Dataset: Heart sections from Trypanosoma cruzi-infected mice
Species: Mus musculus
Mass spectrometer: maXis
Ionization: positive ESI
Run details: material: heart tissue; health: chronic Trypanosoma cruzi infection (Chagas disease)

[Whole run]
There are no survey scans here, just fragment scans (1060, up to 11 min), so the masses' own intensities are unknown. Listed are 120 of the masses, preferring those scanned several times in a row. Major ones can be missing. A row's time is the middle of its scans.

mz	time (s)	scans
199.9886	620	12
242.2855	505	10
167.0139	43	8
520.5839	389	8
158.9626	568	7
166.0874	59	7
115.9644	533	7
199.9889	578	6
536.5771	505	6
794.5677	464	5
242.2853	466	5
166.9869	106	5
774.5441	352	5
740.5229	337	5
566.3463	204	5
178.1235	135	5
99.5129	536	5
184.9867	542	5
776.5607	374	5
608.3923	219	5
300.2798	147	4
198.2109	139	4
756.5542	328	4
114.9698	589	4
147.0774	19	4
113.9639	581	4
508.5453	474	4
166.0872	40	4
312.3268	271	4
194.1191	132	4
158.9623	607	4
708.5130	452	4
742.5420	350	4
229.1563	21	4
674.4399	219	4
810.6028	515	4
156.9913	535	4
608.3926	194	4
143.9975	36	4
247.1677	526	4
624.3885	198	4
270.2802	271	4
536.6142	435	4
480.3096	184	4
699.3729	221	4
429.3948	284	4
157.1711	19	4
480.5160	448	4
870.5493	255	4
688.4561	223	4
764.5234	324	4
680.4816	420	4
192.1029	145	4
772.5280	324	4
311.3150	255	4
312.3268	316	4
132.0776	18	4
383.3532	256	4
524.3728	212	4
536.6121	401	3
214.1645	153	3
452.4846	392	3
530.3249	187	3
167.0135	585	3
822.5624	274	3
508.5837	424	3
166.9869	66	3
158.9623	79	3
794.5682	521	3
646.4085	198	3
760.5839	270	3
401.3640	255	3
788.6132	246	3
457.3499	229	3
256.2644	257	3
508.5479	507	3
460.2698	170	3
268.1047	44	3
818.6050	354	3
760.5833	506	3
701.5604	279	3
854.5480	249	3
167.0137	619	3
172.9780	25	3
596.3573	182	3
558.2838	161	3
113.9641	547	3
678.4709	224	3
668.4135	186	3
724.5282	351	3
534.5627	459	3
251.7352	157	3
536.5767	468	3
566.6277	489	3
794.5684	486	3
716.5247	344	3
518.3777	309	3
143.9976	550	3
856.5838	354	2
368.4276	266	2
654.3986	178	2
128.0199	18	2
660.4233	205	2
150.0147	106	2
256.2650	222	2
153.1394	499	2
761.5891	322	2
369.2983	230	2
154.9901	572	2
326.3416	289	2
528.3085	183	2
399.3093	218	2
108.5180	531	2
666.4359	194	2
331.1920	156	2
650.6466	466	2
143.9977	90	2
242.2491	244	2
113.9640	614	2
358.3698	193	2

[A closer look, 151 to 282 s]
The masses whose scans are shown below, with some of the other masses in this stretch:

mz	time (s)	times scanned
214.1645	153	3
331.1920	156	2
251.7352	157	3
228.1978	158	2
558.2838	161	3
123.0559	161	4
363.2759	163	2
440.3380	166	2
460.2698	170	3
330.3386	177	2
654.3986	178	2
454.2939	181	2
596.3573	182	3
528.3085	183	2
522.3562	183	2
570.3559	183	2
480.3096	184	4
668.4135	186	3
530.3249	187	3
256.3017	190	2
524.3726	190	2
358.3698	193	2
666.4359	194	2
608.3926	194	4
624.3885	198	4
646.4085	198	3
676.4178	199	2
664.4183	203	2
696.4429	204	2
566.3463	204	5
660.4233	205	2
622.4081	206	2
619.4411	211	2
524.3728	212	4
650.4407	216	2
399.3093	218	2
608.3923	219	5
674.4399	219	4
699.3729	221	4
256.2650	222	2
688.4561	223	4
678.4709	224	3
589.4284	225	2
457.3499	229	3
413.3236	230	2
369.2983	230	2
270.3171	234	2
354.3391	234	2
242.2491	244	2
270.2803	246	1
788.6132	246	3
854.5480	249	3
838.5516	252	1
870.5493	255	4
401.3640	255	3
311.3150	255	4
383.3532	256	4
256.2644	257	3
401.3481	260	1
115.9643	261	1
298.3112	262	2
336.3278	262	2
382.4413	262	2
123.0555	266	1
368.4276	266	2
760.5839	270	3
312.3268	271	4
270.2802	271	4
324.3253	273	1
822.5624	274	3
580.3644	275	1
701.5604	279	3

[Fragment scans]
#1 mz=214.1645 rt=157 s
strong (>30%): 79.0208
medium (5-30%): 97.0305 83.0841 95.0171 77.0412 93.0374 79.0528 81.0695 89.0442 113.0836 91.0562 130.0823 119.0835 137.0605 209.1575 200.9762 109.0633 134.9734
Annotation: Unknown.

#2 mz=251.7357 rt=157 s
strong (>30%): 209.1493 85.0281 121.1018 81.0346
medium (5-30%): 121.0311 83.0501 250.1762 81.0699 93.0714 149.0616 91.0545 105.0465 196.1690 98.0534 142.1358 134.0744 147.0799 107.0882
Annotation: Unassigned.

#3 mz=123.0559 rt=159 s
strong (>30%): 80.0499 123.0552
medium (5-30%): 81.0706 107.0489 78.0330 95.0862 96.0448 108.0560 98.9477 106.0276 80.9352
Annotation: [M+H]+ of C6H6N2O, probably Nicotinamide, NC(=O)c1cccnc1. Confidence 0.86. Likely class: Pyridines and derivatives. This scan alone may not settle the call.
Ranked candidates for C6H6N2O [M+H]+:
Nicotinamide, NC(=O)c1cccnc1 86%
none of these 14%
Fragment ions:
78.0330: C5H4N+
80.0499: C5H6N+
96.0448: C5H6NO+
106.0276: C6H4NO+
123.0552: C6H7N2O+ (precursor)

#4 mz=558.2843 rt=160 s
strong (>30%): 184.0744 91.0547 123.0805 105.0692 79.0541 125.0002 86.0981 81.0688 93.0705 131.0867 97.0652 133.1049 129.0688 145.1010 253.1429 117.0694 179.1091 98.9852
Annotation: By mass alone: 93.0705 C7H9+, 91.0547 C7H7+, 86.0981 C5H12N+. Possible markers: 91.0547 (benzyl or tropylium).

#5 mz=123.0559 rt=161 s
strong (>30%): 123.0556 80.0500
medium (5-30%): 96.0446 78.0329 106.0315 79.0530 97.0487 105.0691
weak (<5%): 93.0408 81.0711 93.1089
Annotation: [M+H]+ of C6H6N2O, probably Nicotinamide, NC(=O)c1cccnc1. Confidence 0.84. Likely class: Pyridines and derivatives. This scan alone may not settle the call.
Ranked candidates for C6H6N2O [M+H]+:
Nicotinamide, NC(=O)c1cccnc1 84%
none of these 16%
Fragment ions:
78.0329: C5H4N+
80.0500: C5H6N+
96.0446: C5H6NO+
123.0556: C6H7N2O+ (precursor)

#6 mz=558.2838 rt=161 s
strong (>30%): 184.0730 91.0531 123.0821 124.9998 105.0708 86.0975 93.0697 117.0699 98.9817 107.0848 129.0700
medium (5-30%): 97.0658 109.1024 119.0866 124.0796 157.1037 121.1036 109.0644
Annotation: By mass alone: 123.0821 C8H11O+, 109.1024 C8H13+, 105.0708 C8H9+, 86.0975 C5H12N+.

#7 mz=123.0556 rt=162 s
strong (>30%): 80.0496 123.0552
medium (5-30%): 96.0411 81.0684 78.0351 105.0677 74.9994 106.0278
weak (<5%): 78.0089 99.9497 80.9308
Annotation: [M+H]+ of C6H6N2O, probably Nicotinamide, NC(=O)c1cccnc1. Confidence 0.87. Likely class: Pyridines and derivatives.
Ranked candidates for C6H6N2O [M+H]+:
Nicotinamide, NC(=O)c1cccnc1 87%
none of these 13%
Fragment ions:
78.0351: C5H4N+
80.0496: C5H6N+
106.0278: C6H4NO+
123.0552: C6H7N2O+ (precursor)

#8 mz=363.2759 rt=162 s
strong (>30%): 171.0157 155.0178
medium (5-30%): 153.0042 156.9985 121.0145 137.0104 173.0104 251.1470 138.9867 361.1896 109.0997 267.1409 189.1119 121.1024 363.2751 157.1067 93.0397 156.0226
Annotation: By mass alone: 121.1024 C9H13+.

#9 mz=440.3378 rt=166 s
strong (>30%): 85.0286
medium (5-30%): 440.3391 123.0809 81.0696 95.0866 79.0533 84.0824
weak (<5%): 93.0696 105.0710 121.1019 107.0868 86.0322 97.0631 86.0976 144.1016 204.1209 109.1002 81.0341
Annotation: [M+H]+ of CAR 18:2;O, C25H45NO5 (rule-based lipid annotation).
Fragment ions:
79.0533: C6H7+
81.0696: C6H9+
84.0824: C5H10N+
85.0286: C4H5O2+
93.0696: C7H9+
95.0866: C7H11+
105.0710: C8H9+
107.0868: C8H11+
121.1019: C9H13+
123.0809: C8H11O+
440.3391: C25H46NO5+ (precursor)

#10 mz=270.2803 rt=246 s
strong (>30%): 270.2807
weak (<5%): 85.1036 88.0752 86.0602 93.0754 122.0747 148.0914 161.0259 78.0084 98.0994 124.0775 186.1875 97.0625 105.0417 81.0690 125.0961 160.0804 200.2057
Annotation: Ion formula probably C17H36NO+. This scan alone may not settle the call.

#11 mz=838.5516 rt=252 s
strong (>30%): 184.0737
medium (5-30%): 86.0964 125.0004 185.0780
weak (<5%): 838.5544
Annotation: Ion formula probably C44H82NNaO10P+. This ion alone may not settle the call. Confidence 0.57.
Fragment ions:
86.0964: C5H12N+
838.5544: C44H82NNaO10P+ (precursor)

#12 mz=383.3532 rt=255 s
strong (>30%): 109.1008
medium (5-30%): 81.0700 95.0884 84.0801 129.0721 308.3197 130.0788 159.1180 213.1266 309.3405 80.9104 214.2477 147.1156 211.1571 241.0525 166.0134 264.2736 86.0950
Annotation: Ion formula probably C24H47O3+. This scan alone may not settle the call. Confidence 0.70.
Fragment ions:
81.0700: C6H9+
109.1008: C8H13+
147.1156: C11H15+
159.1180: C12H15+

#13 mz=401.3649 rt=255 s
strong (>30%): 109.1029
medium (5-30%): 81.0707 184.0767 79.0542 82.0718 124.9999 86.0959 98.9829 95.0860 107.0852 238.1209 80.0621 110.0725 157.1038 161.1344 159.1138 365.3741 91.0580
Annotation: Ion formula probably C24H49O4+. This scan alone may not settle the call. Confidence 0.79.
Fragment ions:
79.0542: C6H7+
81.0707: C6H9+
95.0860: C7H11+
107.0852: C8H11+
109.1029: C8H13+

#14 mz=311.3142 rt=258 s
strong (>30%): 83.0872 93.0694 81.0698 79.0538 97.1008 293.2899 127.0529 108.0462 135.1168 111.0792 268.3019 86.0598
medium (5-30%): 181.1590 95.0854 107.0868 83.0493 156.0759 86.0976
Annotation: By mass alone: 107.0868 C8H11+, 97.1008 C7H13+, 86.0976 C5H12N+, 86.0598 C4H8NO+. Possible markers: 86.0976 (leucine or isoleucine immonium).

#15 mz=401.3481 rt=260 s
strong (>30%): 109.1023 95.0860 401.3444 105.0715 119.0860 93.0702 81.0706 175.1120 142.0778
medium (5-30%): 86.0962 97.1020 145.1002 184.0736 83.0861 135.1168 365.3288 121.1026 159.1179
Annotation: Mass differences fit 2 H2O to 365.3288. By mass alone: 121.1026 C9H13+, 119.0860 C9H11+, 109.1023 C8H13+, 97.1020 C7H13+, 95.0860 C7H11+, 93.0702 C7H9+, 86.0962 C5H12N+, 83.0861 C6H11+, 81.0706 C6H9+.

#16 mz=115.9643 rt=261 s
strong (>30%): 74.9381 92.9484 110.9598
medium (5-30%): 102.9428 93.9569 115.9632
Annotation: Likely inorganic or metal-containing ion. Confidence 0.80.

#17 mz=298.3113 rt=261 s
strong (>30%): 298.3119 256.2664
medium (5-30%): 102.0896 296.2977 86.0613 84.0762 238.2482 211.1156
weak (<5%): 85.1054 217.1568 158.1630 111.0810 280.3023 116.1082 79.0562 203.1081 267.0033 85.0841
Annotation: Likely formula C19H39NO ([M+H]+, ion C19H40NO+).

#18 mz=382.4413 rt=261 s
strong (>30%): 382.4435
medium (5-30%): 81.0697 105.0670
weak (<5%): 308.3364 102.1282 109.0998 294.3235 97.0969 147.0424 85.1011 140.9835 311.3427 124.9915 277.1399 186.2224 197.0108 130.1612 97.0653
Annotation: By mass alone: 102.1282 C6H16N+, 85.1011 C6H13+.

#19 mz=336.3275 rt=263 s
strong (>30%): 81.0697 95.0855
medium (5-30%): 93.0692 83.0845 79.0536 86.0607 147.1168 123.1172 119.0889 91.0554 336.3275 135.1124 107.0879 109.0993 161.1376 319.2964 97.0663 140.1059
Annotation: Ion formula probably C22H42NO+. Confidence 0.79.
Fragment ions:
79.0536: C6H7+
81.0697: C6H9+
83.0845: C6H11+
86.0607: C4H8NO+
91.0554: C7H7+
93.0692: C7H9+
95.0855: C7H11+
97.0663: C6H9O+
123.1172: C9H15+
140.1059: C8H14NO+
147.1168: C11H15+
336.3275: C22H42NO+ (precursor)

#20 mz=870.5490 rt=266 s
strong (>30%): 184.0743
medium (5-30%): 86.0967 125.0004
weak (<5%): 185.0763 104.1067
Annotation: Ion formula probably C46H81NO12P+. Confidence 0.76. Likely class: Glycerophospholipids.
Ranked candidates:
CCCCCC(O)C=CC1C(=O)CC(O)C1CCCCCCC(=O)OC(COC(=O)CCCCCCCCc1oc(CCC)c(C)c1C)COP(=O)(O)OCC[N+](C)(C)C as [M+H]+ 15%
CCCCCC(O)C=CC1C(=O)CC(O)C1CCCCCCC(=O)OCC(COP(=O)(O)OCC[N+](C)(C)C)OC(=O)CCCCCCCCc1oc(CCC)c(C)c1C as [M+H]+ 8%
CCC=CCC(C=CC1C2CC(OO2)C1CC=CCCCC(=O)OC(COC(=O)CCCCCCCC=CCCCCCCCC)COP(=O)([O-])OCC[N+](C)(C)C)OO as [M+H]+ 3%
none of these 74%
Fragment ions:
86.0967: C5H12N+

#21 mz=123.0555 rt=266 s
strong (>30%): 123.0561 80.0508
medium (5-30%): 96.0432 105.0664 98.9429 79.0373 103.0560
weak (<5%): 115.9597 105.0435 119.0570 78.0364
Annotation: [M+H]+ of C6H6N2O, probably Nicotinamide, NC(=O)c1cccnc1. Confidence 0.85. Likely class: Pyridines and derivatives. This scan alone may not settle the call.
Ranked candidates for C6H6N2O [M+H]+:
Nicotinamide, NC(=O)c1cccnc1 85%
none of these 15%
Fragment ions:
80.0508: C5H6N+
96.0432: C5H6NO+
105.0435: C6H5N2+
123.0561: C6H7N2O+ (precursor)

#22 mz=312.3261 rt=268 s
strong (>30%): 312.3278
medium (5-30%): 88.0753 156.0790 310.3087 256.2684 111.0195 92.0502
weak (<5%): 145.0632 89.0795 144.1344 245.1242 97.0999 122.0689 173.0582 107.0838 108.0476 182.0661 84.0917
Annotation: Ion formula probably C20H42NO+.

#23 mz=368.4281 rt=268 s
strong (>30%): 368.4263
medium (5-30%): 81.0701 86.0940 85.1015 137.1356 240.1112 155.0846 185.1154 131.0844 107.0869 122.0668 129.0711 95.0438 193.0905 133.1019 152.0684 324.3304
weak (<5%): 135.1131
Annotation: By mass alone: 133.1019 C10H13+, 107.0869 C8H11+, 85.1015 C6H13+, 81.0701 C6H9+.

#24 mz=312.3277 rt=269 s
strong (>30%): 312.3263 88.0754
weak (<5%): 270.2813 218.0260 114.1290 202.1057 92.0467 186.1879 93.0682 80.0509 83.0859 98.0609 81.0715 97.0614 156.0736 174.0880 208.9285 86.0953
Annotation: The ion is C20H42NO+. This scan alone may not settle the call. Confidence 0.97.
Fragment ions:
81.0715: C6H9+
83.0859: C6H11+
86.0953: C5H12N+
88.0754: C4H10NO+
114.1290: C7H16N+
270.2813: C17H36NO+
312.3263: C20H42NO+ (precursor)

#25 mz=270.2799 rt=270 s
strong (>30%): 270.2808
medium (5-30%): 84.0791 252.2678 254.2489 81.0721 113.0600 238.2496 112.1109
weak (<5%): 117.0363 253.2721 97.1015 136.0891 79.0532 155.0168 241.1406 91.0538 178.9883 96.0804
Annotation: Ion formula probably C17H36NO+.

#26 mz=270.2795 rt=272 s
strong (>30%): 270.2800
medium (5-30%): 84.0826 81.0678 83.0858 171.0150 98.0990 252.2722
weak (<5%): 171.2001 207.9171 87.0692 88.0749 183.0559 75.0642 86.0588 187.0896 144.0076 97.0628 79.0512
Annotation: Ion formula probably C17H36NO+.

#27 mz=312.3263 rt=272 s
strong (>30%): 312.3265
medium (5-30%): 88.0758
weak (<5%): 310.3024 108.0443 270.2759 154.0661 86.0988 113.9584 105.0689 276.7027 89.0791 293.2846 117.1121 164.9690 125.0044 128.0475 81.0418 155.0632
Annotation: Ion formula probably C20H42NO+. Confidence 0.64.
Fragment ions:
88.0758: C4H10NO+
312.3265: C20H42NO+ (precursor)

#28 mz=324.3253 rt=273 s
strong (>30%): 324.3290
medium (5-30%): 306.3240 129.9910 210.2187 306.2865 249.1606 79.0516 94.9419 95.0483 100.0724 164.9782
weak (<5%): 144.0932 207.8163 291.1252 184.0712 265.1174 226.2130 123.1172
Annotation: Ion formula probably C21H42NO+. This scan alone may not settle the call.

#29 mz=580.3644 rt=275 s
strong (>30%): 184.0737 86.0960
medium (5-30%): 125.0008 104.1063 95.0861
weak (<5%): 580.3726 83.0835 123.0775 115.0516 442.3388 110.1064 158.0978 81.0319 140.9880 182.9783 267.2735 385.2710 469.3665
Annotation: Likely formula C28H54NO9P ([M+H]+, ion C28H55NO9P+). Confidence 0.87. Likely class: Glycerophospholipids.
Fragment ions:
86.0960: C5H12N+
95.0861: C7H11+
104.1063: C5H14NO+

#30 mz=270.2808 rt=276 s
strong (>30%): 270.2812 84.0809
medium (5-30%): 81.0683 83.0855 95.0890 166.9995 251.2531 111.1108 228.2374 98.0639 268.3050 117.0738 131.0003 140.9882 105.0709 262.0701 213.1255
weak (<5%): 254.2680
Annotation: The ion is C17H36NO+. This scan alone may not settle the call.

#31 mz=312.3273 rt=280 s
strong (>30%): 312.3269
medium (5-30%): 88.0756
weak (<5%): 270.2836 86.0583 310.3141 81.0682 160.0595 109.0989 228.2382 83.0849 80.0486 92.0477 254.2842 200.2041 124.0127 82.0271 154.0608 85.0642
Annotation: The ion is C20H42NO+. This scan alone may not settle the call.

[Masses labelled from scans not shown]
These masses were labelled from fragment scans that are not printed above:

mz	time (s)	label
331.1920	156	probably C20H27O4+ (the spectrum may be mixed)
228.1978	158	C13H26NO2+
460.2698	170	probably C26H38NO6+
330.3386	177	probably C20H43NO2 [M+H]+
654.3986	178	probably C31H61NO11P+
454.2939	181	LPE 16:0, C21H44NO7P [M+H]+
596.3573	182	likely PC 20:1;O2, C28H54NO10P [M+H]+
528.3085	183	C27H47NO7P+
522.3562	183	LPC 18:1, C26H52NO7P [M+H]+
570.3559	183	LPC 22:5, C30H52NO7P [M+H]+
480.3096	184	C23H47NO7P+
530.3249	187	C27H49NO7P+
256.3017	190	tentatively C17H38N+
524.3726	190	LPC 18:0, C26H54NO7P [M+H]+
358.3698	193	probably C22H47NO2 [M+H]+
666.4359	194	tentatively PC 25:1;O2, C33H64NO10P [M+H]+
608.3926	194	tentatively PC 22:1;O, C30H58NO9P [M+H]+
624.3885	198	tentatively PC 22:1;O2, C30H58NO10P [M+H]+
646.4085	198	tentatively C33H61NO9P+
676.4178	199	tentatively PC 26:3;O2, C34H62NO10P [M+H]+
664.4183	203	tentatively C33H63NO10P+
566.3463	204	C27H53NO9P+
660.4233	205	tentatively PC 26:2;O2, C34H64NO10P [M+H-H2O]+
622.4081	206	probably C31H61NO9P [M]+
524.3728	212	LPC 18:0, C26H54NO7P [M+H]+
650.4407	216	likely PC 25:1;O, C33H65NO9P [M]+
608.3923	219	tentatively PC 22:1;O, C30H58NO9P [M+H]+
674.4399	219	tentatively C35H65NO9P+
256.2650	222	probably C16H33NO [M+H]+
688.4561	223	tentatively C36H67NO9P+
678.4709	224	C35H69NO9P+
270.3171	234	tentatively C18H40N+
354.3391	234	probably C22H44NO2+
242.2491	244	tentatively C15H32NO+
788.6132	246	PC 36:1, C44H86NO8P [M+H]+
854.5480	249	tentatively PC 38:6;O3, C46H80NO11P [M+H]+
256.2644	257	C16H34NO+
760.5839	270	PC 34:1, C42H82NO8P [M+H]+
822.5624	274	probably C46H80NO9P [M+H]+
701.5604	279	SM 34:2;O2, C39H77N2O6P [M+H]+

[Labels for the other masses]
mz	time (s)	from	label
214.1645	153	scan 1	not assigned
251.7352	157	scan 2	not assigned
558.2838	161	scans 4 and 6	not assigned
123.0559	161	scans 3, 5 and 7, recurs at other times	likely Nicotinamide, C6H6N2O [M+H]+ (perhaps background, or a peak's tail)
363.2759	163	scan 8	not assigned
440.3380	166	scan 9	CAR 18:2;O, C25H45NO5 [M+H]+
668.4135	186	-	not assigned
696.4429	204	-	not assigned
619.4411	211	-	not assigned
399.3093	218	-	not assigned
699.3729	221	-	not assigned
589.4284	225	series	probably an ethoxylated polymer, in a series 44.026 Da apart in neutral mass
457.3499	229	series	probably an ethoxylated polymer, in a series 44.026 Da apart in neutral mass
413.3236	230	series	probably an ethoxylated polymer, in a series 44.026 Da apart in neutral mass
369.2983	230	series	probably an ethoxylated polymer, in a series 44.026 Da apart in neutral mass
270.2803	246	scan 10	tentatively C17H36NO+
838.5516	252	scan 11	tentatively C44H82NNaO10P+
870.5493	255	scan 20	tentatively C46H81NO12P+
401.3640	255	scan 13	tentatively C24H49O4+
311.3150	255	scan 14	not assigned
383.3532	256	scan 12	tentatively C24H47O3+
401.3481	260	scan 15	not assigned
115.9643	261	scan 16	probably an inorganic or metal-containing ion
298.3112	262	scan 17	probably C19H39NO [M+H]+
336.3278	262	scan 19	tentatively C22H42NO+
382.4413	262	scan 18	not assigned
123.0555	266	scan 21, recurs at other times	likely Nicotinamide, C6H6N2O [M+H]+ (perhaps background, or a peak's tail)
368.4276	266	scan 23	not assigned
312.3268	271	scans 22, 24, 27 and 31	tentatively C20H42NO+
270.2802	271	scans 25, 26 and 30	tentatively C17H36NO+
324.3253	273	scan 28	tentatively C21H42NO+
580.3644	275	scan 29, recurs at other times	probably C28H54NO9P [M+H]+ (perhaps background, or a peak's tail)